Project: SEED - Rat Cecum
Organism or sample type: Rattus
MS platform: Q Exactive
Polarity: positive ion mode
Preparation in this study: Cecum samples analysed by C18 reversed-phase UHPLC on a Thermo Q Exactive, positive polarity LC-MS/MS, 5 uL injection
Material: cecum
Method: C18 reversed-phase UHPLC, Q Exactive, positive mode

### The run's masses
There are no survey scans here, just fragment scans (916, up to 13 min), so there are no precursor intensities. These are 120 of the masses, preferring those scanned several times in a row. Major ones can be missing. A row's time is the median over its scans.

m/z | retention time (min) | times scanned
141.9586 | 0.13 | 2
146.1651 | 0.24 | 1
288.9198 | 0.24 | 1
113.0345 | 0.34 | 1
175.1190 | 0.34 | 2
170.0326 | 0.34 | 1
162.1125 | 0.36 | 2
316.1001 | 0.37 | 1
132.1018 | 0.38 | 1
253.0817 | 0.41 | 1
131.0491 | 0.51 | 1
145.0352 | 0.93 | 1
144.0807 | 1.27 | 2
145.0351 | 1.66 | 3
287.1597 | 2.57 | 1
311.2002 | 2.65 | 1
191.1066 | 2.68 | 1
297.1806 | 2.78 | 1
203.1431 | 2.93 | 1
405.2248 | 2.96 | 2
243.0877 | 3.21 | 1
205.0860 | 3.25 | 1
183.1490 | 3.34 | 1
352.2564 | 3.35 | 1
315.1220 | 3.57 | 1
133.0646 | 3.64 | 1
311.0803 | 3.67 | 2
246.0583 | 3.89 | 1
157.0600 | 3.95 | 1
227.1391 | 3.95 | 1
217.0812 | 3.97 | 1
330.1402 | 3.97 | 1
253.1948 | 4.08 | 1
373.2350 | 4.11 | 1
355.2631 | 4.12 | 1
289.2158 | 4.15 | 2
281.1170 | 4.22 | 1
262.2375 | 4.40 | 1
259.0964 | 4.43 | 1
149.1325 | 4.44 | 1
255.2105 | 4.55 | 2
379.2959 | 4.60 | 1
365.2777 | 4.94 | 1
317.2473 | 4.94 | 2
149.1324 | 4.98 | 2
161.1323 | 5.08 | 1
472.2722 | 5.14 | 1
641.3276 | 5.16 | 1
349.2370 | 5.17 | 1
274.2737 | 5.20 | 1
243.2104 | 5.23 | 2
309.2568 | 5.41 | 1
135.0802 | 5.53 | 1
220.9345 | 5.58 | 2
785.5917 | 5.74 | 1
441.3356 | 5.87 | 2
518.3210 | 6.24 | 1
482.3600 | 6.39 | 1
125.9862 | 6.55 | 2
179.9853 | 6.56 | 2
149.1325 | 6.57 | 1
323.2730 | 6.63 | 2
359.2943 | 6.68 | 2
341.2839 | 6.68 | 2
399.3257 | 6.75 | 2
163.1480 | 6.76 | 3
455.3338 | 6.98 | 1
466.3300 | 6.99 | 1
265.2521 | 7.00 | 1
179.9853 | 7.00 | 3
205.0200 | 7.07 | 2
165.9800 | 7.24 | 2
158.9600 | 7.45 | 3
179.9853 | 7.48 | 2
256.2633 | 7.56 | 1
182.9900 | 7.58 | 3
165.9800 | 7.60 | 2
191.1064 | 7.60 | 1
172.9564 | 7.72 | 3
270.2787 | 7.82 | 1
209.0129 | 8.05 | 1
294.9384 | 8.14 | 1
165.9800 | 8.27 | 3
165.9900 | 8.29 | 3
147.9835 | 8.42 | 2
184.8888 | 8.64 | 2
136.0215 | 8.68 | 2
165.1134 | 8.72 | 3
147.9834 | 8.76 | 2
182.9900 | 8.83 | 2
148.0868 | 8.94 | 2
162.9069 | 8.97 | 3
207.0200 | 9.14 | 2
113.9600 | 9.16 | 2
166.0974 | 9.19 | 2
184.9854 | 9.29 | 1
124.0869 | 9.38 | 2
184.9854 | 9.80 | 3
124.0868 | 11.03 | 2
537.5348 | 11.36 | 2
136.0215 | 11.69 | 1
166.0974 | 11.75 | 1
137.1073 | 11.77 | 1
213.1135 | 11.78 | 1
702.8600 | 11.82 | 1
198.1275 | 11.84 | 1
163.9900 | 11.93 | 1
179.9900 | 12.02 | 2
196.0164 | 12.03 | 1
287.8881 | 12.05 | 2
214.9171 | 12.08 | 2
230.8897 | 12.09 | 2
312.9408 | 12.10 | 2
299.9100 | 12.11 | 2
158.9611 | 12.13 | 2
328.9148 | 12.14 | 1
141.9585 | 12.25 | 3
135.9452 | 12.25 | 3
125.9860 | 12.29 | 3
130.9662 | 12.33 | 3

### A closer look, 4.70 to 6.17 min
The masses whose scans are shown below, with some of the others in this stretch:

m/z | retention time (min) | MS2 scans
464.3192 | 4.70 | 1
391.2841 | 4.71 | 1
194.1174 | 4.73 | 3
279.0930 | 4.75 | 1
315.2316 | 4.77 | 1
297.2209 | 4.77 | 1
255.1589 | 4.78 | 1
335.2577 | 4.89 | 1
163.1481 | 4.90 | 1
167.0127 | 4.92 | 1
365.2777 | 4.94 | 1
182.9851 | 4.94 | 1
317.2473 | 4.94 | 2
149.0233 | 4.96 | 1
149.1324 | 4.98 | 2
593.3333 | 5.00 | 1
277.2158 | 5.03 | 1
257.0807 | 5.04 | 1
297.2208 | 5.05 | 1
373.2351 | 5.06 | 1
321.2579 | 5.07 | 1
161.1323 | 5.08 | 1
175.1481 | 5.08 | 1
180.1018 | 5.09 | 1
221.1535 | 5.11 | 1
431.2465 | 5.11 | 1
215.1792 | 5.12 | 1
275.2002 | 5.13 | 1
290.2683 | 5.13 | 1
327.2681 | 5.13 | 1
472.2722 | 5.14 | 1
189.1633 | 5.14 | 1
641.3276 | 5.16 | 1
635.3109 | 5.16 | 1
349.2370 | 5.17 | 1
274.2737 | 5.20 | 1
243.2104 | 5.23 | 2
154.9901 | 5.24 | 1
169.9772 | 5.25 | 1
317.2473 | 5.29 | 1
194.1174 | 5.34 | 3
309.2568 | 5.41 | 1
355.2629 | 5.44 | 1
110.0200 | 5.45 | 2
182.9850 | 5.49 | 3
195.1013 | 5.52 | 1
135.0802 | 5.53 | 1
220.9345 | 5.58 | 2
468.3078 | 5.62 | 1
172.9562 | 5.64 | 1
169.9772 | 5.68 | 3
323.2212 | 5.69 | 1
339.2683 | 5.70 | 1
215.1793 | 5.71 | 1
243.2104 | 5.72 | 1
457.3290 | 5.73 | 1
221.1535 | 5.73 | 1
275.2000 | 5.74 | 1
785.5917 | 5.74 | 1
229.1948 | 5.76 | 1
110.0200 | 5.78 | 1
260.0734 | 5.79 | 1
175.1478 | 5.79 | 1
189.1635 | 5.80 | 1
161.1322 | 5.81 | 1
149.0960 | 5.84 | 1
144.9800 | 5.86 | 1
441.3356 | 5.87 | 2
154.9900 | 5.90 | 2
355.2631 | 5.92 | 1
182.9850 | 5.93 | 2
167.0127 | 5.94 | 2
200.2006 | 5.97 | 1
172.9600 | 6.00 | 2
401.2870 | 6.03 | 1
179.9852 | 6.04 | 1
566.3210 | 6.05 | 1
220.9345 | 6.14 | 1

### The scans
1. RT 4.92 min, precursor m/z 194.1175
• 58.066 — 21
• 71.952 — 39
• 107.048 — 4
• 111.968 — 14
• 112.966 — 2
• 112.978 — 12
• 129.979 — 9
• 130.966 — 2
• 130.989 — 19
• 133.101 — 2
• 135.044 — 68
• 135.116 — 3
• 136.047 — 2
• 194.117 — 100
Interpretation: C11H16NO2+; most likely C11H16NO2 as [M]+. No structure assigned.

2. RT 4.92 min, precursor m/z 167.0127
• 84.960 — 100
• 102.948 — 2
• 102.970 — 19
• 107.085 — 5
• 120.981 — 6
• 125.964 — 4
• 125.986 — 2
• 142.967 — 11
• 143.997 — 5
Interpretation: Reads as inorganic or metal-containing ion.

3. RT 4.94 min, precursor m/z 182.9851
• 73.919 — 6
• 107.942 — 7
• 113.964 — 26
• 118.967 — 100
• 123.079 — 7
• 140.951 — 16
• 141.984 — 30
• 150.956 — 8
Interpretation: Reads as inorganic or metal-containing ion.

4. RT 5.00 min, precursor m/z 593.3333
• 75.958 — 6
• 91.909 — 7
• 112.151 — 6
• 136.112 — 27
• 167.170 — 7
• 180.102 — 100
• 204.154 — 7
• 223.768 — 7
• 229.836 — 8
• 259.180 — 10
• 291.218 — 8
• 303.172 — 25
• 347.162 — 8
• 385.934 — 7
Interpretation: [M+H]+ of C33H44N4O6; best candidate, uncertain: Urobilinogen, CCC1=C(C)C(Cc2[nH]c(Cc3[nH]c(CC4NC(=O)C(C)=C4CC)c(C)c3CCC(=O)O)c(CCC(=O)O)c2C)NC1=O. Likely class: Tetrapyrroles and derivatives.
Fragment ions:
- 136.112 C9H14N+
- 180.102 C10H14NO2+
- 259.180 C16H23N2O+
- 291.218 C16H27N4O+
Ranked candidates for C33H44N4O6 [M+H]+:
- Urobilinogen, CCC1=C(C)C(Cc2[nH]c(Cc3[nH]c(CC4NC(=O)C(C)=C4CC)c(C)c3CCC(=O)O)c(CCC(=O)O)c2C)NC1=O, p=55%
- CCC1=C(C)C(Cc2[nH]c(Cc3[nH]c(CC4NC(=O)C(CC)=C4C)c(C)c3CCC(=O)O)c(CCC(=O)O)c2C)NC1=O, p=8%
- none of these, p=37%

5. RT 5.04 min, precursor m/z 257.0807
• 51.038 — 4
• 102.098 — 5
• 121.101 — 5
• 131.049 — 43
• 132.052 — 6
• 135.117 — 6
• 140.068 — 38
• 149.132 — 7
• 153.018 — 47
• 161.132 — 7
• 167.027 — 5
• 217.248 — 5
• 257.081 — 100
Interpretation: C15H13O4+; most likely C15H12O4 as [M+H]+. No structure assigned. This scan alone may not settle the call.
Fragment ions:
- 131.049 C9H7O+
- 153.018 C7H5O4+
- 257.081 C15H13O4+ precursor
Ranked candidates for C15H12O4 [M+H]+:
- O=C1CC(=C2C=CCC=C2)Oc2cc(O)cc(O)c21 (in silico), p=11%
- O=C1C=C(O)CC(=O)C1=C(O)C=Cc1ccccc1 (in silico), p=7%
- none of these, p=82%

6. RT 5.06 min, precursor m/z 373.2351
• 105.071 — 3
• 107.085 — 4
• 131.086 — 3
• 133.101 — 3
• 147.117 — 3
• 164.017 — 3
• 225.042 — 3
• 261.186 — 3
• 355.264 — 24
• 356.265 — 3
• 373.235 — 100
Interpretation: Tentative composition C21H34NaO4+.

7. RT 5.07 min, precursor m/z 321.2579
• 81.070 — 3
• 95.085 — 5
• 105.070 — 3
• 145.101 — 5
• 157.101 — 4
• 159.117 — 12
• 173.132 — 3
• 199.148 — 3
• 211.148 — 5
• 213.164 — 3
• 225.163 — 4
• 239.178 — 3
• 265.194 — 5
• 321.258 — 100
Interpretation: Tentative composition C24H33+.
Fragment ions:
- 81.070 C6H9+
- 95.085 C7H11+
- 105.070 C8H9+
- 145.101 C11H13+
- 157.101 C12H13+
- 159.117 C12H15+
- 173.132 C13H17+
- 199.148 C15H19+
- 211.148 C16H19+
- 213.164 C16H21+
- 225.163 C17H21+ (loss of C7H12)
- 265.194 C20H25+ (loss of C4H8)
- 321.258 C24H33+ precursor

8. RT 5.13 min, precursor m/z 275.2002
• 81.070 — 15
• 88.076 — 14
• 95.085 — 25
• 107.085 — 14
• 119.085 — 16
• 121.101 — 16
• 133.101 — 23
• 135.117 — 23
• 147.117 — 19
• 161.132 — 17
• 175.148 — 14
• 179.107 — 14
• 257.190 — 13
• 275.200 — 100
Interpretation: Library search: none. No formula scored well. Neutral losses: H2O to 257.190. Small ions: 161.132 C12H17+, 147.117 C11H15+, 135.117 C10H15+, 133.101 C10H13+, 121.101 C9H13+, 119.085 C9H11+, 107.085 C8H11+, 95.085 C7H11+, 81.070 C6H9+.

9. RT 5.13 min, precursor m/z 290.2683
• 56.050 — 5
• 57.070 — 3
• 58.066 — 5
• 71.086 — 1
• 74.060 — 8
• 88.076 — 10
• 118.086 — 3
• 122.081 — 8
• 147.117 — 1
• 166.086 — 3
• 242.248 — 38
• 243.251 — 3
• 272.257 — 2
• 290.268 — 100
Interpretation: C16H36NO3+; most likely C16H35NO3 as [M+H]+. No structure assigned. Likely class: Organonitrogen compounds.
Fragment ions:
- 56.050 C3H6N+
- 57.070 C4H9+
- 58.066 C3H8N+
- 74.060 C3H8NO+
- 88.076 C4H10NO+
- 118.086 C5H12NO2+
- 122.081 C4H12NO3+
- 242.248 C15H32NO+ (loss of CH4O2)
- 290.268 C16H36NO3+ precursor
Ranked candidates for C16H35NO3 [M+H]+:
- N,N-bis(2-hydroxyethyl)dodecan-1-amine oxide, CCCCCCCCCCCC[N+]([O-])(CCO)CCO, p=49%
- none of these, p=51%

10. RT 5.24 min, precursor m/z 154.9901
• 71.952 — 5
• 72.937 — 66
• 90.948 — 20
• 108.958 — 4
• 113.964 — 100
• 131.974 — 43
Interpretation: Reads as inorganic or metal-containing ion.

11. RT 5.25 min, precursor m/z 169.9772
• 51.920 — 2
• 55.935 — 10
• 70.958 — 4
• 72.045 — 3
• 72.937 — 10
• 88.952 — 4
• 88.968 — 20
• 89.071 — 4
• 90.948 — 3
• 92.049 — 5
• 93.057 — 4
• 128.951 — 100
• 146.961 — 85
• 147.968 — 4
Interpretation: Reads as inorganic or metal-containing ion.

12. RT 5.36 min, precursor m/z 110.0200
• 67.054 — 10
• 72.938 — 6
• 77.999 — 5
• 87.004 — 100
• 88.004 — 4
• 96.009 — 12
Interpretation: Reads as inorganic or metal-containing ion. This scan alone may not settle the call.

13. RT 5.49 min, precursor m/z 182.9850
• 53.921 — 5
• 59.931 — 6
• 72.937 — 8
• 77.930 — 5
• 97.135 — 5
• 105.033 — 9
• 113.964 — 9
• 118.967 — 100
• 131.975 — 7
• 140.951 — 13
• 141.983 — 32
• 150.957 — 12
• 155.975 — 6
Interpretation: Reads as inorganic or metal-containing ion.

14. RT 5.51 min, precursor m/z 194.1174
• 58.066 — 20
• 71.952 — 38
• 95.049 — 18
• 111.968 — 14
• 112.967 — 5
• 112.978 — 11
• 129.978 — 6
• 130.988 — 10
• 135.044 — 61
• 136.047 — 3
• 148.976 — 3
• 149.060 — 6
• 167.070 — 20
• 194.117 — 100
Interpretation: C11H16NO2+; most likely C11H16NO2 as [M]+. No structure assigned.
Fragment ions:
- 58.066 C3H8N+
- 95.049 C6H7O+ (loss of C5H9NO)
- 135.044 C8H7O2+ (loss of C3H9N)
- 149.060 C9H9O2+ (loss of C2H7N)
- 194.117 C11H16NO2+ precursor
Ranked candidates for C11H16NO2 [M]+:
- (4-carboxyphenyl)methyl-trimethylazanium, C[N+](C)(C)Cc1ccc(C(=O)O)cc1, p=48%
- (3-carboxyphenyl)methyl-trimethylazanium, C[N+](C)(C)Cc1cccc(C(=O)O)c1, p=3%
- none of these, p=49%

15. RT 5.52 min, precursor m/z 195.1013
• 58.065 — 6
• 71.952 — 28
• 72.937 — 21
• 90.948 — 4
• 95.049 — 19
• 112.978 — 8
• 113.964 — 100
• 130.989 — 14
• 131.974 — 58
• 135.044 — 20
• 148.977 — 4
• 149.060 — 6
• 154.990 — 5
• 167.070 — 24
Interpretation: C11H15O3+; most likely C11H14O3 as [M+H]+. No structure assigned. Some main peaks are unassigned, so the spectrum may be mixed.

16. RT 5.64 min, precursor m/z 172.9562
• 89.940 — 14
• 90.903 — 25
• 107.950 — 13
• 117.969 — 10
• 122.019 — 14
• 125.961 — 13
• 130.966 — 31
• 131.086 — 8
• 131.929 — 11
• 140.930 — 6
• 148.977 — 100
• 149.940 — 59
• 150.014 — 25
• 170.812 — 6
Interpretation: Reads as inorganic or metal-containing ion.

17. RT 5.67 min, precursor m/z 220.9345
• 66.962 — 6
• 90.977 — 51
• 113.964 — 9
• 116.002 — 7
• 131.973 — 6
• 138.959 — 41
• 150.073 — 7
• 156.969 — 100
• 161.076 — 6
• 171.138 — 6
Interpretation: Reads as inorganic or metal-containing ion.

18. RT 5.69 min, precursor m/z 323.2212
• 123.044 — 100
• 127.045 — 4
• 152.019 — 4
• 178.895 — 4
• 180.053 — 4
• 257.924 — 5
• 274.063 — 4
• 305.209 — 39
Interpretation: Tentative composition C19H31O4+.
Fragment ions:
- 123.044 C7H7O2+
Ranked candidates for C19H30O4 [M+H]+:
- 1-(3,5-dihydroxyphenyl)-12-hydroxytridecan-2-one, CC(O)CCCCCCCCCC(=O)Cc1cc(O)cc(O)c1, p=20%
- 13-(3,5-dihydroxyphenyl)-12-hydroxytridecan-6-one, CCCCCC(=O)CCCCCC(O)Cc1cc(O)cc(O)c1, p=7%
- none of these, p=73%

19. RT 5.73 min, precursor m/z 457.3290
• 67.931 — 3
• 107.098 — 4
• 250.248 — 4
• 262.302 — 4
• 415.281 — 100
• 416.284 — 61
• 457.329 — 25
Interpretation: Tentative composition C27H46NaO4+. Likely class: Steroids and steroid derivatives.
Fragment ions:
- 415.281 C24H40NaO4+ (loss of C3H6)
- 457.329 C27H46NaO4+ precursor

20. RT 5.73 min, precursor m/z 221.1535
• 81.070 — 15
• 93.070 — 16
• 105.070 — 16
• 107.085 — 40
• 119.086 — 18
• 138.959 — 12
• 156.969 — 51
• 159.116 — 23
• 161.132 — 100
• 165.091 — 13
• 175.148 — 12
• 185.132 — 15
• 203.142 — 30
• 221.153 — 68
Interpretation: C14H21O2+; most likely C14H20O2 as [M+H]+. No structure assigned.
Fragment ions:
- 81.070 C6H9+
- 93.070 C7H9+
- 105.070 C8H9+
- 107.085 C8H11+
- 119.086 C9H11+
- 159.116 C12H15+ (loss of C2H6O2)
- 161.132 C12H17+ (loss of C2H4O2)
- 165.091 C10H13O2+ (loss of C4H8)
- 175.148 C13H19+ (loss of CH2O2)
- 185.132 C14H17+ (loss of 2 H2O)
- 203.142 C14H19O+ (loss of H2O)
- 221.153 C14H21O2+ precursor
Ranked candidates for C14H20O2 [M+H]+:
- C=C1CCCC2(C)CC3OC(=O)CC3CC12, p=10%
- none of these, p=90%

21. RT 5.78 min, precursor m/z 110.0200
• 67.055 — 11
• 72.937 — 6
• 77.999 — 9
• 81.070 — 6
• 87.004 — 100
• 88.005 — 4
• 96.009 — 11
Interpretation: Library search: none. No formula scored well.

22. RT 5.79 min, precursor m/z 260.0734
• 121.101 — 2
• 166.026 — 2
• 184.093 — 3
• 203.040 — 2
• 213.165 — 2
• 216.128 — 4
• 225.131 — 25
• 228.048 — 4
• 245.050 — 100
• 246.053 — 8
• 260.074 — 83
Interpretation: Tentative composition C14H14NO2S+.
Fragment ions:
- 245.050 C13H11NO2S+•
- 260.074 C14H14NO2S+ precursor

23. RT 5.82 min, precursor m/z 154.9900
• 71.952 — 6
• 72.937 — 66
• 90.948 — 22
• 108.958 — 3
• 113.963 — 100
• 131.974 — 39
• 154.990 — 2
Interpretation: Reads as inorganic or metal-containing ion.

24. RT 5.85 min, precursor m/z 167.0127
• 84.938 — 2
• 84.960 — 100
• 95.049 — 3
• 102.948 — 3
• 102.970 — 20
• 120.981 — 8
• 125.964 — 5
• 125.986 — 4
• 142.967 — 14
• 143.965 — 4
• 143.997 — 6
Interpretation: Reads as inorganic or metal-containing ion.

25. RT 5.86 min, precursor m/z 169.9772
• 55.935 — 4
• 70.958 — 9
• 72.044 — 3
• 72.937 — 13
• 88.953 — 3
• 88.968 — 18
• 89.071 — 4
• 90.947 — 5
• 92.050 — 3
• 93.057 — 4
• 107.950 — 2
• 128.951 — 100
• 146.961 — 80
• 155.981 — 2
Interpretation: Reads as inorganic or metal-containing ion.

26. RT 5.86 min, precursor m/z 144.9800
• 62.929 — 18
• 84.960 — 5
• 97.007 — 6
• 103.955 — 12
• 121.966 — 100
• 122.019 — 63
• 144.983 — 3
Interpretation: Reads as inorganic or metal-containing ion.

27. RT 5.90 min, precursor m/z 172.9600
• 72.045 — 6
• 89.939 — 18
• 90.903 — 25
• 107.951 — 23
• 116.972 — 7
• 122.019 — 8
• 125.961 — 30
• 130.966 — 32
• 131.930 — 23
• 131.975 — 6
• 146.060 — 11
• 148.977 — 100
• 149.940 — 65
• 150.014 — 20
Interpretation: Reads as inorganic or metal-containing ion.

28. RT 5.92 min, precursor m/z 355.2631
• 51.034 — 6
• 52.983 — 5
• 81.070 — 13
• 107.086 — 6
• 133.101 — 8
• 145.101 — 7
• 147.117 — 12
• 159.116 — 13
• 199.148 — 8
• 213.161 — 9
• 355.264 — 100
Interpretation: Ion formula C24H35O2+; adduct and structure open. This scan alone may not settle the call.
Fragment ions:
- 81.070 C6H9+
- 107.086 C8H11+
- 133.101 C10H13+
- 145.101 C11H13+
- 147.117 C11H15+
- 159.116 C12H15+
- 199.148 C15H19+
- 355.264 C24H35O2+ precursor
Ranked candidates:
- C=CC=C1CCC2C3CC=C4CC(OC(C)=O)CCC4(C)C3CCC12C as [M+H]+, p=9%
- 7alpha,12alpha-Dihydroxy-5beta-chol-3-en-24-oic Acid, CC(CCC(=O)O)C1CCC2C3C(O)CC4C=CCCC4(C)C3CC(O)C12C as [M+H-2H2O]+, p=3%
- none of these, p=88%

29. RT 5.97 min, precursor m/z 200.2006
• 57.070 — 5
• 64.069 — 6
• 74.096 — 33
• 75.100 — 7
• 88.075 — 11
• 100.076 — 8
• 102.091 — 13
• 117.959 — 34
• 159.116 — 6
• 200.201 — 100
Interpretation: C12H26NO+; most likely C12H25NO as [M+H]+. No structure assigned. Likely class: Fatty Acyls.
Fragment ions:
- 57.070 C4H9+
- 74.096 C4H12N+
- 88.075 C4H10NO+
- 100.076 C5H10NO+
- 102.091 C5H12NO+ (loss of C7H14)
- 200.201 C12H26NO+ precursor
Ranked candidates for C12H25NO [M+H]+:
- N,N-diethyloctanamide, CCCCCCCC(=O)N(CC)CC, p=9%
- Dodecanamide, CCCCCCCCCCCC(N)=O, p=7%
- none of these, p=84%

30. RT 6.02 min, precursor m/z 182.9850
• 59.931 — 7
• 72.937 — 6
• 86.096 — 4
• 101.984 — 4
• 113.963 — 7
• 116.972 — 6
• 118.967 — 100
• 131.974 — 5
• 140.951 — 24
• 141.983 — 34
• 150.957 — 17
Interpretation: Reads as inorganic or metal-containing ion.

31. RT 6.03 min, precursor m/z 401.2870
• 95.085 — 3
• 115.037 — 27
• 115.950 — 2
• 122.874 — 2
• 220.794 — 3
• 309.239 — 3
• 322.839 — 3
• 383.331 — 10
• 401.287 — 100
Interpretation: Tentative composition C20H42NaO6+. This spectrum alone may not be enough to confirm it.
Fragment ions:
- 95.085 C7H11+
- 115.037 C3H8NaO3+
- 309.239 C17H34NaO3+ (loss of C3H8O3)
- 401.287 C20H42NaO6+ precursor

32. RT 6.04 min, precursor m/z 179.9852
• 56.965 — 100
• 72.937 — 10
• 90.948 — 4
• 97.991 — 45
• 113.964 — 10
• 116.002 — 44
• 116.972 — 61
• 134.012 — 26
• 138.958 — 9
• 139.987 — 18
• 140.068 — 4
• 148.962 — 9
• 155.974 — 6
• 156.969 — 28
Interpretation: Reads as inorganic or metal-containing ion.

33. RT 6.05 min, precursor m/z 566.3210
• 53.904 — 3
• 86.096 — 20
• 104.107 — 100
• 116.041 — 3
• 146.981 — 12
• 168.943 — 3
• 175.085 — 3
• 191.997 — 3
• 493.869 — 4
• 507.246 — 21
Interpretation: Tentatively the lipid LPC 20:4 (C28H50NO7P, [M+Na]+).
Fragment ions:
- 86.096 C5H12N+
- 104.107 C5H14NO+
- 146.981 C2H5NaO4P+

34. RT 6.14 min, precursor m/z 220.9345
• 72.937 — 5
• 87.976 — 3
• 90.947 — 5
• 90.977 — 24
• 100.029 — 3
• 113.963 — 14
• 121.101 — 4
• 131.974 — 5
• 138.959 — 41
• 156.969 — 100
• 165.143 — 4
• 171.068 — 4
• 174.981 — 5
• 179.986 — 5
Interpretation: Reads as inorganic or metal-containing ion.

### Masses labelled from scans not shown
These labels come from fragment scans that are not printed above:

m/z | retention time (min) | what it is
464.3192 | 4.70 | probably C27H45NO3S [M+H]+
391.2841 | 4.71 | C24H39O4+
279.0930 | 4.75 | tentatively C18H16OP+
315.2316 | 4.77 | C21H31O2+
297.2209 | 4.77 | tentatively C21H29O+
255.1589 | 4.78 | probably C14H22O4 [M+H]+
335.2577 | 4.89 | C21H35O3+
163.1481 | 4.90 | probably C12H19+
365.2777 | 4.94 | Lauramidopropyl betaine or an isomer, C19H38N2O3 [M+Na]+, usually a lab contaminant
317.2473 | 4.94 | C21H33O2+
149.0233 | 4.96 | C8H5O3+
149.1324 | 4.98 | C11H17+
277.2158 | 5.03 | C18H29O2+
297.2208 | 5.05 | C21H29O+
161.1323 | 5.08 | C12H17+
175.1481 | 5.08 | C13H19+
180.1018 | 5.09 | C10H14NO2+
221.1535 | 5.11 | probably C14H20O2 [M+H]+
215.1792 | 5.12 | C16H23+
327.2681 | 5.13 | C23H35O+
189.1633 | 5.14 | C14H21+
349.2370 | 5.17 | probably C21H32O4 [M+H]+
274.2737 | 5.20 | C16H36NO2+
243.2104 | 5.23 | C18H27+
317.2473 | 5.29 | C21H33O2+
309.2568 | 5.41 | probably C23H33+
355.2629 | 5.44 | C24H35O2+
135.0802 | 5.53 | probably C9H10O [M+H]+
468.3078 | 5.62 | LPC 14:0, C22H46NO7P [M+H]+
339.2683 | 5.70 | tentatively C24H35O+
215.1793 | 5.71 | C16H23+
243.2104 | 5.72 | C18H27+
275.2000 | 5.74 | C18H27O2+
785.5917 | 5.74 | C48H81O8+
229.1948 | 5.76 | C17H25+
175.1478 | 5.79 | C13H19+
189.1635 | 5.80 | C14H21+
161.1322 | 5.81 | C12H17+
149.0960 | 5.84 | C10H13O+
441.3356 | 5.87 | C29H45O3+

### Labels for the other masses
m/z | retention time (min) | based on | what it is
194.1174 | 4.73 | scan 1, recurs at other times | probably C11H16NO2 [M]+ (perhaps background, or a peak's tail)
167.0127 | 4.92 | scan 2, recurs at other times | probably an inorganic or metal-containing ion (perhaps background, or a peak's tail)
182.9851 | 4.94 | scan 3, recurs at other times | probably an inorganic or metal-containing ion (perhaps background, or a peak's tail)
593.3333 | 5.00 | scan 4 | tentatively Urobilinogen, C33H44N4O6 [M+H]+
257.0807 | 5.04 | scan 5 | probably C15H12O4 [M+H]+
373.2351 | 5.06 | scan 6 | tentatively C21H34NaO4+
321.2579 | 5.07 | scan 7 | tentatively C24H33+
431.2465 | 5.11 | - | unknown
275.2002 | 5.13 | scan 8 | unknown
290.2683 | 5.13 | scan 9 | probably C16H35NO3 [M+H]+
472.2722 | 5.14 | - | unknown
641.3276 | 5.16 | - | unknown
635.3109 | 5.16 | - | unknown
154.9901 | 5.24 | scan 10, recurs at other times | probably an inorganic or metal-containing ion (perhaps background, or a peak's tail)
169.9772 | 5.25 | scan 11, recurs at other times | probably an inorganic or metal-containing ion (perhaps background, or a peak's tail)
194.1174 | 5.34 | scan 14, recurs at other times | probably C11H16NO2 [M]+ (perhaps background, or a peak's tail)
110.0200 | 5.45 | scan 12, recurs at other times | probably an inorganic or metal-containing ion (perhaps background, or a peak's tail)
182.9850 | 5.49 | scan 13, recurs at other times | probably an inorganic or metal-containing ion (perhaps background, or a peak's tail)
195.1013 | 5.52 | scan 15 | probably C11H14O3 [M+H]+ (the spectrum may be mixed)
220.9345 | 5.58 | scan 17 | probably an inorganic or metal-containing ion
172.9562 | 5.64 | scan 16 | probably an inorganic or metal-containing ion
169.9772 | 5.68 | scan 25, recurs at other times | probably an inorganic or metal-containing ion (perhaps background, or a peak's tail)
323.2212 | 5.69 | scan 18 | tentatively C19H31O4+
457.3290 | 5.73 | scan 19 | tentatively C27H46NaO4+
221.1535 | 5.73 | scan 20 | probably C14H20O2 [M+H]+
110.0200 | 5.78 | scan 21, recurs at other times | unknown (perhaps background, or a peak's tail)
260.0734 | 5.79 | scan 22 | tentatively C14H14NO2S+
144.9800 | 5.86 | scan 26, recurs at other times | probably an inorganic or metal-containing ion (perhaps background, or a peak's tail)
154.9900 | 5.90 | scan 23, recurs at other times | probably an inorganic or metal-containing ion (perhaps background, or a peak's tail)
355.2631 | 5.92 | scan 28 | probably C24H35O2+
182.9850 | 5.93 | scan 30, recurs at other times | probably an inorganic or metal-containing ion (perhaps background, or a peak's tail)
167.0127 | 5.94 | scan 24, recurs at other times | probably an inorganic or metal-containing ion (perhaps background, or a peak's tail)
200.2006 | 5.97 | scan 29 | probably C12H25NO [M+H]+
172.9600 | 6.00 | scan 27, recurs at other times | probably an inorganic or metal-containing ion (perhaps background, or a peak's tail)
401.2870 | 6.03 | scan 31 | tentatively C20H42NaO6+
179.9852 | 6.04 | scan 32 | probably an inorganic or metal-containing ion
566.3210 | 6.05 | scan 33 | tentatively LPC 20:4, C28H50NO7P [M+Na]+
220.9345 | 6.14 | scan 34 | probably an inorganic or metal-containing ion